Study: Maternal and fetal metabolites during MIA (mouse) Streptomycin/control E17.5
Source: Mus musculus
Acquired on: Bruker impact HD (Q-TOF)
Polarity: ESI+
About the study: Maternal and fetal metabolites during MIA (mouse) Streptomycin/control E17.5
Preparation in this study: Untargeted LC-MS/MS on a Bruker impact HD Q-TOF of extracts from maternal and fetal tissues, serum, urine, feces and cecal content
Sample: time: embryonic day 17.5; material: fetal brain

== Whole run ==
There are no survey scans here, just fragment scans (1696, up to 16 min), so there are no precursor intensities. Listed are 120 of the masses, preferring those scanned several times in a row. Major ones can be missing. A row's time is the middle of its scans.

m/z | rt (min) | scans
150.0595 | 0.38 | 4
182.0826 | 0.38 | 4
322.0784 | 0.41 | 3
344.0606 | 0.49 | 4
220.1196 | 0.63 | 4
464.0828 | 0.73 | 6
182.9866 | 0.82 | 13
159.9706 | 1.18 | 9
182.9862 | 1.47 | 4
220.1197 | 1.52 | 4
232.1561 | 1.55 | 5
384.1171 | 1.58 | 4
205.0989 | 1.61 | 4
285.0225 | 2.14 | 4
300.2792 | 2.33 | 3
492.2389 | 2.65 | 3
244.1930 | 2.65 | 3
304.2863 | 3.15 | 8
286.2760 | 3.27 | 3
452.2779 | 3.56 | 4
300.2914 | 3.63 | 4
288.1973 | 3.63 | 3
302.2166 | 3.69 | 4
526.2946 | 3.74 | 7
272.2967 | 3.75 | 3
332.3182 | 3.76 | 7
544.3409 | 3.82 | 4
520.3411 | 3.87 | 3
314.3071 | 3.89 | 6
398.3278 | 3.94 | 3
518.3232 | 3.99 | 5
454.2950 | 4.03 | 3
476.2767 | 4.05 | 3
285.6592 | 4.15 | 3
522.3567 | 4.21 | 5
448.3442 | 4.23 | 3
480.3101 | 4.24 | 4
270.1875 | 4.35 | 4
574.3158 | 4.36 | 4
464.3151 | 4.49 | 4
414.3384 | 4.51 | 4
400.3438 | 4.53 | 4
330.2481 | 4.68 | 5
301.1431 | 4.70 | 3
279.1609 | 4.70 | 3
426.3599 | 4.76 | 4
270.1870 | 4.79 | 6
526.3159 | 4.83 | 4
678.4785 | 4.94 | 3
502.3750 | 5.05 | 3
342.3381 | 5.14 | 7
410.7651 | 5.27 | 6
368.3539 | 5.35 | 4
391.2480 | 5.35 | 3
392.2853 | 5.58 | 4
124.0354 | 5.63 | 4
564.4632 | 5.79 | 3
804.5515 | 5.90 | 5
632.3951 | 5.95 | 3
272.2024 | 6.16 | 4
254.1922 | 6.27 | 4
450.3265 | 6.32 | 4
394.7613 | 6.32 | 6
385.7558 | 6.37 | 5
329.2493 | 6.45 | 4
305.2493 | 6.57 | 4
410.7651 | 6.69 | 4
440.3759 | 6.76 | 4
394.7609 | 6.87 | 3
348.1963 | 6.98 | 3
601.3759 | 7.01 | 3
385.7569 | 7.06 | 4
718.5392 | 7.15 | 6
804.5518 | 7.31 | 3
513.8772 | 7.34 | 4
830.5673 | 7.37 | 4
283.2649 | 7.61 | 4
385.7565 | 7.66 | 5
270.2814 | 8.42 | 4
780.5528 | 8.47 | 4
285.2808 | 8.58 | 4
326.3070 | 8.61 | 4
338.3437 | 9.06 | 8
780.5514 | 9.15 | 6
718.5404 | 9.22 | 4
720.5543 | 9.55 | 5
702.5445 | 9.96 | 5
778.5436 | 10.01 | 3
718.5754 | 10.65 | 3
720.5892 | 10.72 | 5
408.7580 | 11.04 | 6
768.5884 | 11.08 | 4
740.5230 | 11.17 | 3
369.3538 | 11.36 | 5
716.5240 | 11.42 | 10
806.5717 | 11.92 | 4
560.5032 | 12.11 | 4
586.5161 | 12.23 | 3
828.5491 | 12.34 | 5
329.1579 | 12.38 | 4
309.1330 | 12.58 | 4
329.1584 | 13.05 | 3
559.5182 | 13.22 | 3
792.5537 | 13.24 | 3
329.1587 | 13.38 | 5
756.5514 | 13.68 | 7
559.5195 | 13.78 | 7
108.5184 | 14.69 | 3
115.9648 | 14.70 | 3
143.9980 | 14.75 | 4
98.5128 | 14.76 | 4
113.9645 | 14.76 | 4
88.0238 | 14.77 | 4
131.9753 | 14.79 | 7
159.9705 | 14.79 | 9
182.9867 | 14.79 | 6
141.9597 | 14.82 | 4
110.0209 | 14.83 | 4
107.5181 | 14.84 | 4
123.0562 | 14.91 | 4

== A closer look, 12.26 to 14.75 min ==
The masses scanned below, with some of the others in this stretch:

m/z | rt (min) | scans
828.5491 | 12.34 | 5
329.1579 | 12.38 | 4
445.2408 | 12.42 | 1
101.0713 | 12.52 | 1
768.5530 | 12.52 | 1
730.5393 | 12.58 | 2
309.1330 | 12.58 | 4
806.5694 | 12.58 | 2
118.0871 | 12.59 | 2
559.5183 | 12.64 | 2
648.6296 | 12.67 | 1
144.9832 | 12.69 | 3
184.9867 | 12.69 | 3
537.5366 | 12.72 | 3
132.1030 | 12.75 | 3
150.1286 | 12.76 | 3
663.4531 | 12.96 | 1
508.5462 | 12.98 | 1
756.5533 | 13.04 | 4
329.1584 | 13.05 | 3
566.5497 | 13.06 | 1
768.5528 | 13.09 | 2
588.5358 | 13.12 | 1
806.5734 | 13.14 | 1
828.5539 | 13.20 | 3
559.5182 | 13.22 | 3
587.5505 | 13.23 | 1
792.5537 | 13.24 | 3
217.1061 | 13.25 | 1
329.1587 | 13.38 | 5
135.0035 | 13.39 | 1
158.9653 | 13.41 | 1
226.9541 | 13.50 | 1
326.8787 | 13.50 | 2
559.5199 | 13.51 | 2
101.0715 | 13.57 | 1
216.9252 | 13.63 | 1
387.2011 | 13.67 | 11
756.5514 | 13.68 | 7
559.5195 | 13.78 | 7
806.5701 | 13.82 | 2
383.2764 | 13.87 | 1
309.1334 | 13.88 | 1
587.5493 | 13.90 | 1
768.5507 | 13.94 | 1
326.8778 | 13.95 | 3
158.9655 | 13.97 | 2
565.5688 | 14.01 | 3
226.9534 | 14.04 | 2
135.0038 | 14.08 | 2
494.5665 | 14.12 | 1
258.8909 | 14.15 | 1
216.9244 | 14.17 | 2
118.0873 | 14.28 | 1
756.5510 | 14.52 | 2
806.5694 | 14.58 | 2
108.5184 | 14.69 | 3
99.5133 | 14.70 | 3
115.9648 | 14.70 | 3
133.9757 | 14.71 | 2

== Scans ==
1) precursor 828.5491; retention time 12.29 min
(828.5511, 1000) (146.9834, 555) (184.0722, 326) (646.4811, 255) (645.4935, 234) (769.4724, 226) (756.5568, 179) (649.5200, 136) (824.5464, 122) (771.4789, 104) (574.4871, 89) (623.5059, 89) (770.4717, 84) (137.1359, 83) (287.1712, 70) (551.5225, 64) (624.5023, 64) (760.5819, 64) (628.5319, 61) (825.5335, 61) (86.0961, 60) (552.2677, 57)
Ion formula probably C46H80NNaO8P+. This scan alone may not settle the call. Confidence 0.90.
Assigned peaks:
  86.0961 = C5H12N+
  552.2677 = C26H44NNaO8P+
  770.4717 = C42H70NNaO8P+
  828.5511 = C46H80NNaO8P+ precursor

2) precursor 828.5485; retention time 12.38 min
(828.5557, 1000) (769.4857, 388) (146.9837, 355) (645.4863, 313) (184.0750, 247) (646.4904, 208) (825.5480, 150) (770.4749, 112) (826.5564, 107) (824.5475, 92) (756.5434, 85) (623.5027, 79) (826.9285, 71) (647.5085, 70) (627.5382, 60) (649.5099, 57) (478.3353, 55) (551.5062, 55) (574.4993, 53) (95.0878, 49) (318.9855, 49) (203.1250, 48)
Ion formula probably C46H80NNaO8P+. This scan alone may not settle the call. Confidence 0.63.
Assigned peaks:
  95.0878 = C7H11+
  769.4857 = C43H71NaO8P+
  770.4749 = C42H70NNaO8P+
  828.5557 = C46H80NNaO8P+ precursor

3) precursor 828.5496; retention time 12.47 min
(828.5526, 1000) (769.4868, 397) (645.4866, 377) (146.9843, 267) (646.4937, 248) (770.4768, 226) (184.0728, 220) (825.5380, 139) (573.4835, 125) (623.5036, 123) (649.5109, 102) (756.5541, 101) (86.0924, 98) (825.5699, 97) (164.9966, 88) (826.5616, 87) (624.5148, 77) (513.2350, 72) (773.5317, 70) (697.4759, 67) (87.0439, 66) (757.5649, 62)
Ion formula probably C46H80NNaO8P+. This scan alone may not settle the call. Confidence 0.70.
Assigned peaks:
  87.0439 = C4H7O2+
  769.4868 = C43H71NaO8P+
  770.4768 = C42H70NNaO8P+
  828.5526 = C46H80NNaO8P+ precursor

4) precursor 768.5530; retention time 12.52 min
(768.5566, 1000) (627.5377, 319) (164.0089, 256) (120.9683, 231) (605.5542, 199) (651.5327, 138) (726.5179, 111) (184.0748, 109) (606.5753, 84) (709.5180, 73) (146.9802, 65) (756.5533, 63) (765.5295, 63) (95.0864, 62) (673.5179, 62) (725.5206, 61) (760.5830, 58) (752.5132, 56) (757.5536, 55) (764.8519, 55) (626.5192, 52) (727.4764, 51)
Ion formula probably C41H80NNaO8P+. Confidence 0.64. Class: Glycerophospholipids.
Assigned peaks:
  95.0864 = C7H11+
  120.9683 = C2H2O4P+
  164.0089 = C2H8NNaO4P+
  627.5377 = C39H72NaO4+
  651.5327 = C36H76O7P+
  725.5206 = C39H75NaO8P+
  768.5566 = C41H80NNaO8P+ precursor

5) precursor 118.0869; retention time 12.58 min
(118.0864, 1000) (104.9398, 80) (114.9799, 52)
Ion formula probably C5H12NO2+. This scan alone may not settle the call.

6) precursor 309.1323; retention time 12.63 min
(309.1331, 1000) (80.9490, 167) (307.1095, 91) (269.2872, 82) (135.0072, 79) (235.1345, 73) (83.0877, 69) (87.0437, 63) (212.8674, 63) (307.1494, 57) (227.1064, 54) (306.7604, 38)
Precursor loses C2H2O3 to 235.1345. By mass alone: 87.0437 C4H7O2+, 83.0877 C6H11+.

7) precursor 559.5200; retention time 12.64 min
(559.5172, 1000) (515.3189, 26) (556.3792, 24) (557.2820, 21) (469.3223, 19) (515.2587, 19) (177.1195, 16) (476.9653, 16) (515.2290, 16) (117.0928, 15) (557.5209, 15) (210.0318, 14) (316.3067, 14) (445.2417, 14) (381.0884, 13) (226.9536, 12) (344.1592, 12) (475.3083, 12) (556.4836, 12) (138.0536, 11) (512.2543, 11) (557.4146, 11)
The ion is C34H68N2NaO2+. This ion alone may not settle the call.

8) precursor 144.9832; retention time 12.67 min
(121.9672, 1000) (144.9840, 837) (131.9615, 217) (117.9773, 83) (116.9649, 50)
Reads as inorganic or metal-containing ion. This scan alone may not settle the call. Confidence 0.78.

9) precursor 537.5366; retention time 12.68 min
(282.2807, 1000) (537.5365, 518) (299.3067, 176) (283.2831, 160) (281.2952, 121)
Tentatively N-[2-(hexadecanoylamino)ethyl]hexadecanamide, CCCCCCCCCCCCCCCC(=O)NCCNC(=O)CCCCCCCCCCCCCCC or a related isomer (C34H68N2O2, [M+H]+). Confidence 0.51.
Assigned peaks:
  281.2952 = C18H37N2+
  282.2807 = C18H36NO+
  299.3067 = C18H39N2O+
  537.5365 = C34H69N2O2+ precursor
Candidates for C34H68N2O2 [M+H]+, with the chance of each:
  N-[2-(hexadecanoylamino)ethyl]hexadecanamide, CCCCCCCCCCCCCCCC(=O)NCCNC(=O)CCCCCCCCCCCCCCC (40%)
  something else (60%)

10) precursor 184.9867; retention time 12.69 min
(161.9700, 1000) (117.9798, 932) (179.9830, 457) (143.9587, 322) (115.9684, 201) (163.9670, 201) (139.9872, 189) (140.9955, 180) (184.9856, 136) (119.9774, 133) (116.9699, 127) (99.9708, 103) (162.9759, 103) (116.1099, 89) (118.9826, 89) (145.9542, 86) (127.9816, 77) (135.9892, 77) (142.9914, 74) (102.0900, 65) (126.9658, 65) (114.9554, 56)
Reads as inorganic or metal-containing ion. Confidence 0.80.

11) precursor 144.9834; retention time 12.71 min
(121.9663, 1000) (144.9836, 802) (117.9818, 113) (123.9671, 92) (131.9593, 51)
Reads as inorganic or metal-containing ion. Confidence 0.80.

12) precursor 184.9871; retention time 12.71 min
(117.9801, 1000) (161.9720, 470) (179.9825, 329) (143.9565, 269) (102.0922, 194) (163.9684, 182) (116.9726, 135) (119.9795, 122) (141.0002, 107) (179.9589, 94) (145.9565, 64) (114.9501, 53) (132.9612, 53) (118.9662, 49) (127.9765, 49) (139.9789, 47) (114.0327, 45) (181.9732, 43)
Reads as inorganic or metal-containing ion. Confidence 0.80.

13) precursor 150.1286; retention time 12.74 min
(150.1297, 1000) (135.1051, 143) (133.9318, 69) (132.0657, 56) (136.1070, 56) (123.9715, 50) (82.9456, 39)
Ion formula probably C10H16N+.

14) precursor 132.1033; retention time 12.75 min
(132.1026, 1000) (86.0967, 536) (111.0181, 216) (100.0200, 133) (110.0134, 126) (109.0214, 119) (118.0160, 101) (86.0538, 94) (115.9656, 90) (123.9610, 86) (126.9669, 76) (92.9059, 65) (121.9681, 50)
Ion formula probably C6H14NO2+. This scan alone may not settle the call.

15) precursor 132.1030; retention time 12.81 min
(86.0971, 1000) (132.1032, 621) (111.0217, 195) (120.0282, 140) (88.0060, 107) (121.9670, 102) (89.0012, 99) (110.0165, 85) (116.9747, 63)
Tentatively Leucine, CC(C)CC(N)C(=O)O or a related isomer (C6H13NO2, [M+H]+). This scan alone may not settle the call. Confidence 0.57.
Assigned peaks:
  86.0971 = C5H12N+
  132.1032 = C6H14NO2+ precursor

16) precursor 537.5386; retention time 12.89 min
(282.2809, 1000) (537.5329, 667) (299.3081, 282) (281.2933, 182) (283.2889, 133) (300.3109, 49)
Tentative formulas, best first: C34H69N2O2+ 0.09.

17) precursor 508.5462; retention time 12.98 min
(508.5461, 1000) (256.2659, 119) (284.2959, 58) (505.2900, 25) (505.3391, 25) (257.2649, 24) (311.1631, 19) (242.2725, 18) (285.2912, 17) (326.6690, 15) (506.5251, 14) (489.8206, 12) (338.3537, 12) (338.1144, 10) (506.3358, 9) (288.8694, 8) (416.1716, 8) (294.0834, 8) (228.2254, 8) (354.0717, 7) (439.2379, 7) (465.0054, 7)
Ion formula probably C34H70NO+. Confidence 0.55.
Assigned peaks:
  256.2659 = C16H34NO+
  284.2959 = C18H38NO+
  508.5461 = C34H70NO+ precursor
Candidates for C34H69NO [M+H]+, with the chance of each:
  N-octadecylhexadecanamide, CCCCCCCCCCCCCCCCCCNC(=O)CCCCCCCCCCCCCCC (20%)
  N-hexadecyloctadecanamide, CCCCCCCCCCCCCCCCCC(=O)NCCCCCCCCCCCCCCCC (6%)
  N-octadecan-9-ylhexadecanamide, CCCCCCCCCCCCCCCC(=O)NC(CCCCCCCC)CCCCCCCCC (4%)
  something else (70%)

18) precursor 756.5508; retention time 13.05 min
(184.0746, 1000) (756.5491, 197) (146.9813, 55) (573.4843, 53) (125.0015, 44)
C42H79NO8P+; most likely C42H78NO8P as [M+H]+. No structure assigned. Confidence 0.88. Class: Glycerophospholipids. This scan alone may not settle the call.
Assigned peaks:
  125.0015 = C2H6O4P+
  184.0746 = C5H15NO4P+

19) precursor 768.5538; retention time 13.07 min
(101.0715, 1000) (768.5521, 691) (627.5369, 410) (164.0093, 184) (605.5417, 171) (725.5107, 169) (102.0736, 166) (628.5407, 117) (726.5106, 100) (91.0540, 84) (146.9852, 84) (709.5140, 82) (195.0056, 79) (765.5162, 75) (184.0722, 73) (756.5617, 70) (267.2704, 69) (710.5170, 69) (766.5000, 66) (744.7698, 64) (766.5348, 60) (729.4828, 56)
Ion formula probably C43H79NO8P+.

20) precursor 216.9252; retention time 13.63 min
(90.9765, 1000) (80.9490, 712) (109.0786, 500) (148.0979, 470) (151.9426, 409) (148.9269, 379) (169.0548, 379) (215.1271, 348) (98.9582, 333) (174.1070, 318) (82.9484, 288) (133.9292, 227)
Likely salt cluster ion: C2O2ClF3Na3+. This scan alone may not settle the call. Confidence 0.94.

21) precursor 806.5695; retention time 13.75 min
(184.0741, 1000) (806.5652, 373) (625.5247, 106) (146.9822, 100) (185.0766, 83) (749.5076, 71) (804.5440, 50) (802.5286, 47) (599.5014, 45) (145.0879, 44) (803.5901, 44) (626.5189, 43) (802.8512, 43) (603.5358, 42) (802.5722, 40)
A weak lead: PC 38:6, C46H80NO8P, [M+H]+. This scan alone may not settle the call. Confidence 0.69.
Assigned peaks:
  145.0879 = C7H13O3+
  184.0741 = C5H15NO4P+

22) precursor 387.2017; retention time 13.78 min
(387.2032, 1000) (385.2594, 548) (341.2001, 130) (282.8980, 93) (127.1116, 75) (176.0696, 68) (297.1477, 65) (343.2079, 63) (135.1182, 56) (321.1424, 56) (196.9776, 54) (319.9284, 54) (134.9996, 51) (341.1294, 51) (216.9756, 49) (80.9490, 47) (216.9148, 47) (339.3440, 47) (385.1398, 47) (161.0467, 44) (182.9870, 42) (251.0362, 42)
Precursor loses CH2O2 to 341.2001. By mass alone: 135.1182 C10H15+.

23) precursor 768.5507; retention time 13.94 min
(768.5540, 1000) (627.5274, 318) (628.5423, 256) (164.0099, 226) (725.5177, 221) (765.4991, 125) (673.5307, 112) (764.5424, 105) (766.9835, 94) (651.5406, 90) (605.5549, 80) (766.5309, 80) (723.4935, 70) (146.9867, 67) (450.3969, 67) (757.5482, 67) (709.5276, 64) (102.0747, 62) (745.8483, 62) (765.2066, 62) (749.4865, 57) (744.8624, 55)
A weak lead: PE 36:1, C41H80NO8P, [M+Na]+. Confidence 0.56.
Assigned peaks:
  146.9867 = C4H4O4P+
  651.5406 = C36H76O7P+
  673.5307 = C40H75NaO4P+
  709.5276 = C41H74O7P+
  723.4935 = C39H73NaO8P+
  725.5177 = C39H75NaO8P+
  768.5540 = C41H80NNaO8P+ precursor

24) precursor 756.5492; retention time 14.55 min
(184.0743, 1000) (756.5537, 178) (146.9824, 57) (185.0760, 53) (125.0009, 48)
C42H79NO8P+; most likely C42H78NO8P as [M+H]+. No structure assigned. This scan alone may not settle the call. Confidence 0.85.
Assigned peaks:
  125.0009 = C2H6O4P+
  184.0743 = C5H15NO4P+
  756.5537 = C42H79NO8P+ precursor

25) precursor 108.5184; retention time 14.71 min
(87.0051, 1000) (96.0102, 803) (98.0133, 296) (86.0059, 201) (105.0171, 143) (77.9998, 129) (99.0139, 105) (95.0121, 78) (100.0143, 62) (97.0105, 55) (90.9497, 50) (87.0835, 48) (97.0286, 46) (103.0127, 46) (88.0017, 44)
Unknown.

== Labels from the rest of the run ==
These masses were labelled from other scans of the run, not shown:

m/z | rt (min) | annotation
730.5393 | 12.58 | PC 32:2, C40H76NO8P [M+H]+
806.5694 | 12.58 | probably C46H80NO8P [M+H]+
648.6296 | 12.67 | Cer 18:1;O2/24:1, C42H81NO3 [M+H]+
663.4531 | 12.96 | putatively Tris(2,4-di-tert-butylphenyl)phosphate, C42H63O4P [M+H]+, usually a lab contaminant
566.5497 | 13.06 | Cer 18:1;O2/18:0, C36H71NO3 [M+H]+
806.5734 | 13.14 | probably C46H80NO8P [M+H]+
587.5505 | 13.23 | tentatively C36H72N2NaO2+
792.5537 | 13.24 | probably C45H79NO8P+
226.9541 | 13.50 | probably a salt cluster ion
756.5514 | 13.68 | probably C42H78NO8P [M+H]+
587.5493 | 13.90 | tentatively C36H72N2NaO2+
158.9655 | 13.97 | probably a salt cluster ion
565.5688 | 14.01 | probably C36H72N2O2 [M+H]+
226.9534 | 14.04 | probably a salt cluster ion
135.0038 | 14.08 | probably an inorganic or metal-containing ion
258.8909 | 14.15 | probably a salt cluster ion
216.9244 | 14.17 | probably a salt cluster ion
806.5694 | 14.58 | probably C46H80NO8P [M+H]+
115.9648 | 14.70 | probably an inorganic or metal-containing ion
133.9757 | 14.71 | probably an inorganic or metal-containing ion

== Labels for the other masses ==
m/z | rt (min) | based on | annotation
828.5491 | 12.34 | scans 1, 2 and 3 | tentatively C46H80NNaO8P+
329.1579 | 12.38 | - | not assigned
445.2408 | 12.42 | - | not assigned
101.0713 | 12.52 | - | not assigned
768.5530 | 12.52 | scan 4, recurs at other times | tentatively C41H80NNaO8P+ (perhaps background, or a peak's tail)
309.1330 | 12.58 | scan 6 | not assigned
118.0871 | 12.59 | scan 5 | tentatively C5H12NO2+
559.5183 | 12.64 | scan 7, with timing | probably [M+Na]+ of the molecule that gives 537.5366 (tentatively N-[2-(hexadecanoylamino)ethyl]hexadecanamide or an isomer), usually a lab contaminant
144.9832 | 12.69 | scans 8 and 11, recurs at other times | probably an inorganic or metal-containing ion (perhaps background, or a peak's tail)
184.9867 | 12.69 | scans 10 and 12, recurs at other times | probably an inorganic or metal-containing ion (perhaps background, or a peak's tail)
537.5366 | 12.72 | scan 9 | tentatively N-[2-(hexadecanoylamino)ethyl]hexadecanamide or an isomer, C34H68N2O2 [M+H]+, usually a lab contaminant
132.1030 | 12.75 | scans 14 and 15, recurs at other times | tentatively Leucine or an isomer, C6H13NO2 [M+H]+ (perhaps background, or a peak's tail)
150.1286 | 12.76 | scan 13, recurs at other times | tentatively C10H16N+ (perhaps background, or a peak's tail)
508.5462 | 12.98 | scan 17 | tentatively C34H70NO+
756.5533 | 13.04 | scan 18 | probably C42H78NO8P [M+H]+
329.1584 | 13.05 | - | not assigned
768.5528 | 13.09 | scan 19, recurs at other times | tentatively C43H79NO8P+ (perhaps background, or a peak's tail)
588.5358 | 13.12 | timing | probably [M+Na]+ of the molecule that gives 566.5497 (Cer 18:1;O2/18:0)
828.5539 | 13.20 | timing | probably [M+Na]+ of the molecule that gives 806.5734 (C46H80NO8P)
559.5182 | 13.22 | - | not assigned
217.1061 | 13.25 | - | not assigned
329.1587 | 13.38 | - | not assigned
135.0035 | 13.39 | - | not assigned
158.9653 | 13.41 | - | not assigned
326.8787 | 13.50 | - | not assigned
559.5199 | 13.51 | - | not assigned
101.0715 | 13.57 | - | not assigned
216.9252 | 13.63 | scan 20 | probably a salt cluster ion
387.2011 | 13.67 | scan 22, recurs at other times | not assigned (perhaps background, or a peak's tail)
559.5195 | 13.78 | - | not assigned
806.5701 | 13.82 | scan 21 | tentatively PC 38:6, C46H80NO8P [M+H]+
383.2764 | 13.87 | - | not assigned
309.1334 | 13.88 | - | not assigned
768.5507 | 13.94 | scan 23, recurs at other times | tentatively PE 36:1, C41H80NO8P [M+Na]+ (perhaps background, or a peak's tail)
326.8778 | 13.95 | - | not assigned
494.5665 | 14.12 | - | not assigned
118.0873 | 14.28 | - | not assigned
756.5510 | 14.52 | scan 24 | probably C42H78NO8P [M+H]+
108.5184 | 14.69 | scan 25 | not assigned
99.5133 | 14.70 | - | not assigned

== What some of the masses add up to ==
- At 12.72 min, 2 masses probably come from one molecule, tentatively N-[2-(hexadecanoylamino)ethyl]hexadecanamide or an isomer (C34H68N2O2), usually a lab contaminant: 537.5366 [M+H]+ and 559.5183 [M+Na]+.
- At 13.06 min, 2 masses probably come from one molecule, Cer 18:1;O2/18:0 (C36H71NO3): 566.5497 [M+H]+ and 588.5358 [M+Na]+.
- At 13.14 min, 2 masses probably come from one molecule, C46H80NO8P: 806.5734 [M+H]+ and 828.5539 [M+Na]+.